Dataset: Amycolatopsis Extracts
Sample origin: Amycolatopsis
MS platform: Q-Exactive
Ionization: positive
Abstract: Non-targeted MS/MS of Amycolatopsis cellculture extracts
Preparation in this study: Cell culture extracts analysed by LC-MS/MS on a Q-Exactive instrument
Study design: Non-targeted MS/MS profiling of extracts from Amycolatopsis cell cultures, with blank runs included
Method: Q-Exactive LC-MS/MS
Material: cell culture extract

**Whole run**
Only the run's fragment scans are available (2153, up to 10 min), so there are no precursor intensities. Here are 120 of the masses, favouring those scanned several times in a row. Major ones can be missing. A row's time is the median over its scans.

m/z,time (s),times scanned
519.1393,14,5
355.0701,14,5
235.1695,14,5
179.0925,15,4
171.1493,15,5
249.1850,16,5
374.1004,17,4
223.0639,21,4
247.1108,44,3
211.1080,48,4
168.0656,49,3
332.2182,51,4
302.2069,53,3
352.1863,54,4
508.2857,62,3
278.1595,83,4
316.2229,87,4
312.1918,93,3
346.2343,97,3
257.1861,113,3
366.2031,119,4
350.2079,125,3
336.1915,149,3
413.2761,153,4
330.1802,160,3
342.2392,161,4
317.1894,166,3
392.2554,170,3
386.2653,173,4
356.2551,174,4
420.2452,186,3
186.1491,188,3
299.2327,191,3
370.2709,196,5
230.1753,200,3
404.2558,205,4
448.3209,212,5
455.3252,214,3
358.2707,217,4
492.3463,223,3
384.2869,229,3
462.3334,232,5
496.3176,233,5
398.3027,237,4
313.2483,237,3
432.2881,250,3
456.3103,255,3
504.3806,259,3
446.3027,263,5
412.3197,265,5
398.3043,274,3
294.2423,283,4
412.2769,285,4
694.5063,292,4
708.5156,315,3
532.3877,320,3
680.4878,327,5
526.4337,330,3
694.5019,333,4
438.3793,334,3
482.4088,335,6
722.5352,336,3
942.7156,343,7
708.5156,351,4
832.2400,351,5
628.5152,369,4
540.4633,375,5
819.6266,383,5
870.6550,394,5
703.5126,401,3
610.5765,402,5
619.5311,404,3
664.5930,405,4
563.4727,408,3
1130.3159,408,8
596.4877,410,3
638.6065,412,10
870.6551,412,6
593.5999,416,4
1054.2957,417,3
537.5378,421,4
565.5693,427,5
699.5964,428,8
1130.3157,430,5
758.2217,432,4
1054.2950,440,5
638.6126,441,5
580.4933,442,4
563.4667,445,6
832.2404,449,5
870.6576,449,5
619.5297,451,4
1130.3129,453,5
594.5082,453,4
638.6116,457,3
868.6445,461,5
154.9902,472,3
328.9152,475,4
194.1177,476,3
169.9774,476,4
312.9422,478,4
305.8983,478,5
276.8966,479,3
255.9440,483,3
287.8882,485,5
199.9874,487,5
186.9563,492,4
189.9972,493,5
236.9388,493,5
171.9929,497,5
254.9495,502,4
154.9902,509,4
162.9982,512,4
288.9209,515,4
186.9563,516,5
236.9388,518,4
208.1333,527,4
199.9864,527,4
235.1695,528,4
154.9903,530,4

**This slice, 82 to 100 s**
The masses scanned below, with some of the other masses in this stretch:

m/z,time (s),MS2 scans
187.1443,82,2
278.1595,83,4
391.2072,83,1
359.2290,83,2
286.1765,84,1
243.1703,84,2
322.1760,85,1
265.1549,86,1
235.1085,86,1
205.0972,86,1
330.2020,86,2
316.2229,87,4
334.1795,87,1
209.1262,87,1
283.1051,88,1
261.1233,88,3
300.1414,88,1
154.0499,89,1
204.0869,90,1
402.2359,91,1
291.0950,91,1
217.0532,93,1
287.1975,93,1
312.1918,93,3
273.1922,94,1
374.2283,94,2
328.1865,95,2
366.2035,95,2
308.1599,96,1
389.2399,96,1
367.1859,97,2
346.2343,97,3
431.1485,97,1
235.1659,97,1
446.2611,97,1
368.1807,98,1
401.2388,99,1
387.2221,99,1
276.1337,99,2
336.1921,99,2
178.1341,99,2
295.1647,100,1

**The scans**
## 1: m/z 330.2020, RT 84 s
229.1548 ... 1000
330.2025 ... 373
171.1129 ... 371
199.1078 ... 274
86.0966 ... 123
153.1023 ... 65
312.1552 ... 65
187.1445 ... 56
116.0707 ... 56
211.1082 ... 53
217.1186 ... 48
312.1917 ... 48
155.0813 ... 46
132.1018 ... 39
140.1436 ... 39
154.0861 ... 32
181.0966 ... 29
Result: [M+H]+ of C15H27N3O5; a weak lead is Thr-Pro-Ile, CCC(C)C(NC(=O)C1CCCN1C(=O)C(N)C(C)O)C(=O)O or something close to it.
Structure candidates for C15H27N3O5 [M+H]+, most likely first: Thr-Pro-Ile, CCC(C)C(NC(=O)C1CCCN1C(=O)C(N)C(C)O)C(=O)O 42%; Thr-Pro-Leu, CC(C)CC(NC(=O)C1CCCN1C(=O)C(N)C(C)O)C(=O)O 17%; none of these 41%
Annotated peaks: 86.0966 C5H12N+; 116.0707 C5H10NO2+; 153.1023 C8H13N2O+; 155.0813 C7H11N2O2+; 171.1129 C8H15N2O2+; 187.1445 C9H19N2O2+; 199.1078 C9H15N2O3+; 211.1082 C10H15N2O3+; 217.1186 C9H17N2O4+; 229.1548 C11H21N2O3+; 312.1917 C15H26N3O4+ (loss of H2O); 330.2025 precursor

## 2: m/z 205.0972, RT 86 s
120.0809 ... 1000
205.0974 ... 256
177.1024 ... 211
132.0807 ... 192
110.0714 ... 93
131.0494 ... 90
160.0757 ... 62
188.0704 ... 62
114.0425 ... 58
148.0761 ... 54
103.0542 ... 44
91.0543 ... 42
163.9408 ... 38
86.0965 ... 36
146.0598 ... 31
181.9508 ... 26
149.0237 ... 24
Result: [M+H]+ of C11H12N2O2; a weak lead is O=C1CNC(=O)C(Cc2ccccc2)N1 or something close to it. Likely class: Carboxylic acids and derivatives.
Annotated peaks: 91.0543 C7H7+; 103.0542 C8H7+; 120.0809 C8H10N+ (loss of C3H3NO2); 131.0494 C9H7O+ (loss of C2H6N2O); 132.0807 C9H10N+ (loss of C2H3NO2); 148.0761 C9H10NO+ (loss of C2H3NO); 160.0757 C10H10NO+ (loss of CH3NO); 177.1024 C10H13N2O+ (loss of CO); 188.0704 C11H10NO2+ (loss of NH3); 205.0974 precursor

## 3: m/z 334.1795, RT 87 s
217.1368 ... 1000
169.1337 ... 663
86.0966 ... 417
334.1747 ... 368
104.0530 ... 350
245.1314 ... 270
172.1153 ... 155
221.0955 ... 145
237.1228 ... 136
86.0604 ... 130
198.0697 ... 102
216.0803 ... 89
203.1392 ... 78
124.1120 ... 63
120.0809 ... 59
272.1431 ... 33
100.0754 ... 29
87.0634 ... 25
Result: Likely formula C14H27N3O4S ([M+H]+, ion C14H28N3O4S+).
Structure candidates for C14H27N3O4S [M+H]+, most likely first: Leu-Met-Ala, CSCCC(NC(=O)C(N)CC(C)C)C(=O)NC(C)C(=O)O 10%; none of these 90%
Annotated peaks: 86.0604 C4H8NO+; 86.0966 C5H12N+; 104.0530 C4H10NS+; 120.0809 C8H10N+; 124.1120 C8H14N+; 169.1337 C9H17N2O+; 172.1153 C9H18NS+; 203.1392 C9H19N2O3+; 216.0803 C8H14N3O2S+; 217.1368 C10H21N2OS+; 221.0955 C8H17N2O3S+; 237.1228 C12H17N2O3+; 245.1314 C11H21N2O2S+ (loss of C3H7NO2)

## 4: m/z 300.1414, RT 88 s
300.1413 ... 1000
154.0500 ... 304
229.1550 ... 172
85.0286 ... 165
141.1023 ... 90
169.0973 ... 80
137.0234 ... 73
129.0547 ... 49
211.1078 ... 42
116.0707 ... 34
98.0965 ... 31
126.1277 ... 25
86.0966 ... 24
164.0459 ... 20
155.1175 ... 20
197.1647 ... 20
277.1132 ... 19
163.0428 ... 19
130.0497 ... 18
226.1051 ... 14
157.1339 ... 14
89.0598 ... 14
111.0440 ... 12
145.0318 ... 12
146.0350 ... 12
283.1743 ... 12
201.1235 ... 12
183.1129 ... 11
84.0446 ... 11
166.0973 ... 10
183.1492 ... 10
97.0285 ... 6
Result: Likely formula C12H23NO6 ([M+Na]+, ion C12H23NNaO6+). Likely class: Organooxygen compounds. Another ion of the same compound would help confirm this.
Annotated peaks: 85.0286 C4H5O2+; 86.0966 C5H12N+; 89.0598 C4H9O2+; 98.0965 C6H12N+; 111.0440 C6H7O2+; 116.0707 C5H10NO2+; 126.1277 C8H16N+; 129.0547 C6H9O3+; 130.0497 C5H8NO3+; 137.0234 C7H5O3+; 154.0500 C7H8NO3+; 226.1051 C9H17NNaO4+ (loss of C3H6O2); 300.1413 precursor

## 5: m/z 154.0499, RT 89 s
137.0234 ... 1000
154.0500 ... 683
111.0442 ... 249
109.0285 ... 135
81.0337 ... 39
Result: The ion is C7H8NO3+. Likely class: Benzene and substituted derivatives.
Annotated peaks: 109.0285 C6H5O2+ (loss of CH3NO); 111.0442 C6H7O2+ (loss of HNCO); 137.0234 C7H5O3+ (loss of NH3); 154.0500 precursor

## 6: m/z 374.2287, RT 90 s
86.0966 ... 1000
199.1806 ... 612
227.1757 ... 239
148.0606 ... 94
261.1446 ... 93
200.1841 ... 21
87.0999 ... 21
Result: Likely formula C17H31N3O6 ([M+H]+, ion C17H32N3O6+).
Structure candidates for C17H31N3O6 [M+H]+, most likely first: Ile-Ile-Glu, CCC(C)C(N)C(=O)NC(C(=O)NC(CCC(=O)O)C(=O)O)C(C)CC 6%; Leu-Leu-Glu, CC(C)CC(N)C(=O)NC(CC(C)C)C(=O)NC(CCC(=O)O)C(=O)O 6%; Ile-Leu-Glu, CCC(C)C(N)C(=O)NC(CC(C)C)C(=O)NC(CCC(=O)O)C(=O)O 5%; none of these 83%
Annotated peaks: 86.0966 C5H12N+; 148.0606 C5H10NO4+; 199.1806 C11H23N2O+; 227.1757 C12H23N2O2+; 261.1446 C11H21N2O5+

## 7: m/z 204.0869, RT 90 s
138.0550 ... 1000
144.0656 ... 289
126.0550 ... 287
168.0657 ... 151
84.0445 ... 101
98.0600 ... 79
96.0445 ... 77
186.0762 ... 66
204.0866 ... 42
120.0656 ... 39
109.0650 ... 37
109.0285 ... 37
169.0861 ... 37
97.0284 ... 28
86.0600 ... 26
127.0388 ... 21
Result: The ion is C8H14NO5+. Likely class: Organooxygen compounds.
Annotated peaks: 84.0445 C4H6NO+; 96.0445 C5H6NO+; 98.0600 C5H8NO+; 126.0550 C6H8NO2+ (loss of C2H6O3); 138.0550 C7H8NO2+; 144.0656 C6H10NO3+ (loss of C2H4O2); 168.0657 C8H10NO3+ (loss of 2 H2O); 186.0762 C8H12NO4+ (loss of H2O); 204.0866 precursor

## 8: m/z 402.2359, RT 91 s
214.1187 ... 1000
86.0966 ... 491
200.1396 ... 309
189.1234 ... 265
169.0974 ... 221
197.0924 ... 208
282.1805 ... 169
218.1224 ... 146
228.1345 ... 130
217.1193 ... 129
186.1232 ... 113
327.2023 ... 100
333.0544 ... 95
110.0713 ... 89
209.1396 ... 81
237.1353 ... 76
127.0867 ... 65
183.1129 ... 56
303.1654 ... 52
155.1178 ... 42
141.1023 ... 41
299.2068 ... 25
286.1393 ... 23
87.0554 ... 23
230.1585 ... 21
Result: Tentative composition C17H32N5O6+.
Annotated peaks: 86.0966 C5H12N+; 110.0713 C5H8N3+; 127.0867 C6H11N2O+; 141.1023 C7H13N2O+; 155.1178 C8H15N2O+; 169.0974 C8H13N2O2+; 183.1129 C9H15N2O2+; 186.1232 C8H16N3O2+; 189.1234 C8H17N2O3+; 197.0924 C9H13N2O3+; 200.1396 C9H18N3O2+; 214.1187 C9H16N3O3+; 217.1193 C9H17N2O4+; 228.1345 C10H18N3O3+; 237.1353 C11H17N4O2+; 282.1805 C14H24N3O3+; 303.1654 C12H23N4O5+ (loss of C5H9NO); 327.2023 C15H27N4O4+ (loss of C2H5NO2)

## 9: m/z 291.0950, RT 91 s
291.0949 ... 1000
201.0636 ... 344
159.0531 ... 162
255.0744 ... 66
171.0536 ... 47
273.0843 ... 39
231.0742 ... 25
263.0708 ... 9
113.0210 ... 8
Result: Likely formula C12H16N2O5 ([M+Na]+, ion C12H16N2NaO5+).
Annotated peaks: 159.0531 C7H8N2NaO+; 171.0536 C8H8N2NaO+; 201.0636 C9H10N2NaO2+ (loss of C3H6O3); 231.0742 C10H12N2NaO3+ (loss of C2H4O2); 273.0843 C12H14N2NaO4+ (loss of H2O); 291.0949 precursor

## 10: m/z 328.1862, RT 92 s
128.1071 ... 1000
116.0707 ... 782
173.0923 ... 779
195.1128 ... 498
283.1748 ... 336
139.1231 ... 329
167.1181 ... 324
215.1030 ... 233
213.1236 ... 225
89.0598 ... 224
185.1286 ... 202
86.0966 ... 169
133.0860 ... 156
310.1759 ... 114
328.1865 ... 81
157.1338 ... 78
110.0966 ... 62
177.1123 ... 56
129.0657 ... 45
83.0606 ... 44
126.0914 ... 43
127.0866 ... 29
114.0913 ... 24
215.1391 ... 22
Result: Likely formula C15H25N3O5 ([M+H]+, ion C15H26N3O5+).
Annotated peaks: 83.0606 C4H7N2+; 86.0966 C5H12N+; 89.0598 C4H9O2+; 110.0966 C7H12N+; 116.0707 C5H10NO2+; 126.0914 C7H12NO+; 128.1071 C7H14NO+; 129.0657 C5H9N2O2+; 133.0860 C6H13O3+; 139.1231 C8H15N2+; 157.1338 C8H17N2O+; 167.1181 C9H15N2O+; 173.0923 C7H13N2O3+; 177.1123 C8H17O4+; 185.1286 C9H17N2O2+; 195.1128 C10H15N2O2+; 213.1236 C10H17N2O3+; 215.1030 C9H15N2O4+; 310.1759 C15H24N3O4+ (loss of H2O); 328.1865 precursor

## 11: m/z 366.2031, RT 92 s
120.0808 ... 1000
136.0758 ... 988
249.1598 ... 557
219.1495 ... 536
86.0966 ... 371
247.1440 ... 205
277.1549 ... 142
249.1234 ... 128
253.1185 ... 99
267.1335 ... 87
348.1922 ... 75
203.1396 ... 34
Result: [M+H]+ of C18H27N3O5; a weak lead is Leu-Ala-Tyr, CC(C)CC(N)C(=O)NC(C)C(=O)NC(Cc1ccc(O)cc1)C(=O)O or something close to it. Likely class: Polypeptides.
Annotated peaks: 86.0966 C5H12N+; 120.0808 C8H10N+; 136.0758 C8H10NO+; 219.1495 C13H19N2O+; 247.1440 C14H19N2O2+; 249.1234 C13H17N2O3+; 249.1598 C14H21N2O2+; 253.1185 C12H17N2O4+; 267.1335 C13H19N2O4+ (loss of C5H9NO); 277.1549 C15H21N2O3+ (loss of C3H7NO2); 348.1922 C18H26N3O4+ (loss of H2O)

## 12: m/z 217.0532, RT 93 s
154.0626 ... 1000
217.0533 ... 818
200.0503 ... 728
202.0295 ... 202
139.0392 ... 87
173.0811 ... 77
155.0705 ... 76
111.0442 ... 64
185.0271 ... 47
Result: Likely formula C9H12O4S ([M+H]+, ion C9H13O4S+). Likely class: Phenols.
Annotated peaks: 111.0442 C6H7O2+; 139.0392 C7H7O3+ (loss of C2H6OS); 154.0626 C8H10O3+•; 155.0705 C8H11O3+ (loss of CH2OS); 173.0811 C8H13O4+ (loss of CS); 185.0271 C8H9O3S+ (loss of CH4O); 200.0503 C9H12O3S+•; 202.0295 C8H10O4S+•; 217.0533 precursor

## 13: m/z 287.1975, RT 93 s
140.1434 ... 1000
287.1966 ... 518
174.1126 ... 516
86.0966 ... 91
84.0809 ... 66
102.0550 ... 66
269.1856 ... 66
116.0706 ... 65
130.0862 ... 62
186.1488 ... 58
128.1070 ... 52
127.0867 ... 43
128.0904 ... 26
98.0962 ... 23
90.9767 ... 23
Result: Likely formula C14H26N2O4 ([M+H]+, ion C14H27N2O4+). Likely class: Carboxylic acids and derivatives.
Annotated peaks: 84.0809 C5H10N+; 86.0966 C5H12N+; 102.0550 C4H8NO2+; 116.0706 C5H10NO2+; 127.0867 C6H11N2O+; 128.1070 C7H14NO+; 130.0862 C6H12NO2+; 140.1434 C9H18N+; 174.1126 C8H16NO3+; 186.1488 C10H20NO2+; 269.1856 C14H25N2O3+ (loss of H2O); 287.1966 precursor

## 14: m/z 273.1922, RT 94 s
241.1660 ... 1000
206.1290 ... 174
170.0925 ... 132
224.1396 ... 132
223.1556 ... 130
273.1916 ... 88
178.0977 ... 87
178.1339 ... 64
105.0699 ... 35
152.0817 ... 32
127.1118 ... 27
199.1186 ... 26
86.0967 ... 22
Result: Losses from the precursor: CH4O to 241.1660. Ranked ion formulas (unconfirmed): C12H25N4O3+, score 0.73. If right, neutral C12H24N4O3, [M+H]+. Under C12H25N4O3+: assigned product ions: 241.1660 C11H21N4O2+, 224.1396 C11H18N3O2+, 223.1556 C11H19N4O+, 206.1290 C11H16N3O+, 178.1339 C10H16N3+, 178.0977 C9H12N3O+, 170.0925 C7H12N3O2+.

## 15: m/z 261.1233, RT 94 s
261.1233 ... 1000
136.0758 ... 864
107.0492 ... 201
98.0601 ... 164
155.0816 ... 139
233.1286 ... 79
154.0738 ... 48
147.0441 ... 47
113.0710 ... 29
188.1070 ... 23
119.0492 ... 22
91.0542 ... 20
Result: [M+H]+ of cyclo(tyrosyl-prolyl) (C14H16N2O3); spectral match. O=C1C(Cc2ccc(O)cc2)N=C(O)C2CCCN12. Class: Organic acids and derivatives > Carboxylic acids and derivatives.
Annotated peaks: 98.0601 C5H8NO+; 107.0492 C7H7O+ hydroxybenzyl; 113.0710 C5H9N2O+; 119.0492 C8H7O+; 136.0758 C8H10NO+ tyrosine immonium; 147.0441 C9H7O2+; 155.0816 C7H11N2O2+ (*C1N=C(O)C2CCCN2C1=O); 188.1070 C12H14NO+ (loss of C2H3NO2); 233.1286 C13H17N2O2+ (loss of CO); 261.1233 precursor

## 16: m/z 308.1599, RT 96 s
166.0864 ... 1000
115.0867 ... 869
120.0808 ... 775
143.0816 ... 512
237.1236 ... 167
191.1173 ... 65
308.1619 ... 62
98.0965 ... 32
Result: Likely formula C15H21N3O4 ([M+H]+, ion C15H22N3O4+).
Annotated peaks: 115.0867 C5H11N2O+; 120.0808 C8H10N+; 143.0816 C6H11N2O2+; 166.0864 C9H12NO2+; 191.1173 C11H15N2O+; 237.1236 C12H17N2O3+ (loss of C3H5NO); 308.1619 precursor

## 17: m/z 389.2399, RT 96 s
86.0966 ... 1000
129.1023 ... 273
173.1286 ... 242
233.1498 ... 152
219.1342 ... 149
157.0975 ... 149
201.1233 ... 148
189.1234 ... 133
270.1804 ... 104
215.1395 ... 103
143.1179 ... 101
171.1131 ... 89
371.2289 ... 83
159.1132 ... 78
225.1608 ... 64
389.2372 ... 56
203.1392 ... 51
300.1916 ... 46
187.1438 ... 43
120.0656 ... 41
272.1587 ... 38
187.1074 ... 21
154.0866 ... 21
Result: Likely formula C17H32N4O6 ([M+H]+, ion C17H33N4O6+). This scan alone may not settle the call.
Annotated peaks: 86.0966 C5H12N+; 120.0656 C4H10NO3+; 129.1023 C6H13N2O+; 143.1179 C7H15N2O+; 157.0975 C7H13N2O2+; 159.1132 C7H15N2O2+; 171.1131 C8H15N2O2+; 173.1286 C8H17N2O2+; 187.1438 C9H19N2O2+; 189.1234 C8H17N2O3+; 201.1233 C9H17N2O3+; 203.1392 C9H19N2O3+; 215.1395 C10H19N2O3+; 219.1342 C9H19N2O4+; 225.1608 C12H21N2O2+; 233.1498 C10H21N2O4+; 270.1804 C13H24N3O3+; 300.1916 C14H26N3O4+ (loss of C3H7NO2); 371.2289 C17H31N4O5+ (loss of H2O); 389.2372 precursor

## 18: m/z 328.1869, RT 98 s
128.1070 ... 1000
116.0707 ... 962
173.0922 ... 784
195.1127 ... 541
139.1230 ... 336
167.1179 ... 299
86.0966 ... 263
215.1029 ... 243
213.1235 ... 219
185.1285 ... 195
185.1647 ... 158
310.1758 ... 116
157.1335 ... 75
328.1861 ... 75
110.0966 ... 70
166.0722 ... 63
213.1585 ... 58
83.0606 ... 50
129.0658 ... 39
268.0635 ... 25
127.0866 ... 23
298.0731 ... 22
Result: Likely formula C15H25N3O5 ([M+H]+, ion C15H26N3O5+).
Annotated peaks: 83.0606 C4H7N2+; 86.0966 C5H12N+; 110.0966 C7H12N+; 116.0707 C5H10NO2+; 128.1070 C7H14NO+; 139.1230 C8H15N2+; 157.1335 C8H17N2O+; 167.1179 C9H15N2O+; 173.0922 C7H13N2O3+; 185.1285 C9H17N2O2+; 185.1647 C10H21N2O+; 195.1127 C10H15N2O2+; 213.1235 C10H17N2O3+; 215.1029 C9H15N2O4+; 310.1758 C15H24N3O4+ (loss of H2O); 328.1861 precursor

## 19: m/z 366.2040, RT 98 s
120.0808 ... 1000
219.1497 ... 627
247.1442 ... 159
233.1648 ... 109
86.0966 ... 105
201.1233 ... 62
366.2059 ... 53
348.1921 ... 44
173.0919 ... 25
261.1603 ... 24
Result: Likely formula C18H27N3O5 ([M+H]+, ion C18H28N3O5+).
Annotated peaks: 86.0966 C5H12N+; 120.0808 C8H10N+; 201.1233 C9H17N2O3+; 219.1497 C13H19N2O+; 233.1648 C14H21N2O+; 247.1442 C14H19N2O2+; 348.1921 C18H26N3O4+ (loss of H2O); 366.2059 precursor

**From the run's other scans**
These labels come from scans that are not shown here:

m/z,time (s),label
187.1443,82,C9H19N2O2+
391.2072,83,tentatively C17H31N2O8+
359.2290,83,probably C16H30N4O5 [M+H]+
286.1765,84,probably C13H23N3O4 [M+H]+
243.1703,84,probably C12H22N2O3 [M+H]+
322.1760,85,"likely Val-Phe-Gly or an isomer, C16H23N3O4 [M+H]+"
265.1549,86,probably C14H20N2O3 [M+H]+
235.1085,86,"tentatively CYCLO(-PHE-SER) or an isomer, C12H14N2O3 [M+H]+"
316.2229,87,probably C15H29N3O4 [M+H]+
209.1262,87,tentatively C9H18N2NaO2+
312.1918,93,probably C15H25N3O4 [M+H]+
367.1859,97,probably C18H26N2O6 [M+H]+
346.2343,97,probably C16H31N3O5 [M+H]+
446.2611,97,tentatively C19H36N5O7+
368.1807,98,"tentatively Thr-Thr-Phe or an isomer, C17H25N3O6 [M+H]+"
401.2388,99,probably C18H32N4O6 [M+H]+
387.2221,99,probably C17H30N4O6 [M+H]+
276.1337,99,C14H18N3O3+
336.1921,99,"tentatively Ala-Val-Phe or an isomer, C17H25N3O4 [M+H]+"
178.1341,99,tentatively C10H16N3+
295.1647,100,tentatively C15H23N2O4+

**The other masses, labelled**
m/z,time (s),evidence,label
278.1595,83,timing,probably [M+H]+ of the molecule that gives 300.1414 (C12H23NO6)
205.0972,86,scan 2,"tentatively O=C1CNC(=O)C(Cc2ccccc2)N1 or an isomer, C11H12N2O2 [M+H]+"
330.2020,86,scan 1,"tentatively Thr-Pro-Ile or an isomer, C15H27N3O5 [M+H]+"
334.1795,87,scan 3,probably C14H27N3O4S [M+H]+
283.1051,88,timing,probably [M+Na]+ of the molecule that gives 261.1233 (putatively cyclo(tyrosyl-prolyl))
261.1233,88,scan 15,"putatively cyclo(tyrosyl-prolyl), C14H16N2O3 [M+H]+"
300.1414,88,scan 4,probably C12H23NO6 [M+Na]+
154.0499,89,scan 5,C7H8NO3+
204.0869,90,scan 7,C8H14NO5+
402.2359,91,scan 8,tentatively C17H32N5O6+
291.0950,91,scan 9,probably C12H16N2O5 [M+Na]+
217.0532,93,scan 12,probably C9H12O4S [M+H]+
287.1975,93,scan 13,probably C14H26N2O4 [M+H]+
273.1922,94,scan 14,unlabelled
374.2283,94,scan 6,probably C17H31N3O6 [M+H]+
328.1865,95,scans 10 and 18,probably C15H25N3O5 [M+H]+
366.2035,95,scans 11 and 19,"tentatively Leu-Ala-Tyr or an isomer, C18H27N3O5 [M+H]+"
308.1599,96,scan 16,probably C15H21N3O4 [M+H]+
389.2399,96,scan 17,probably C17H32N4O6 [M+H]+
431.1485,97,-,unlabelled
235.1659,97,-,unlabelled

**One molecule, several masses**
- At 88 s, 2 masses probably come from one molecule, putatively cyclo(tyrosyl-prolyl) (C14H16N2O3): 261.1233 [M+H]+ and 283.1051 [M+Na]+.
- At 88 s, 2 masses probably come from one molecule, C12H23NO6: 300.1414 [M+Na]+ and 278.1595 [M+H]+.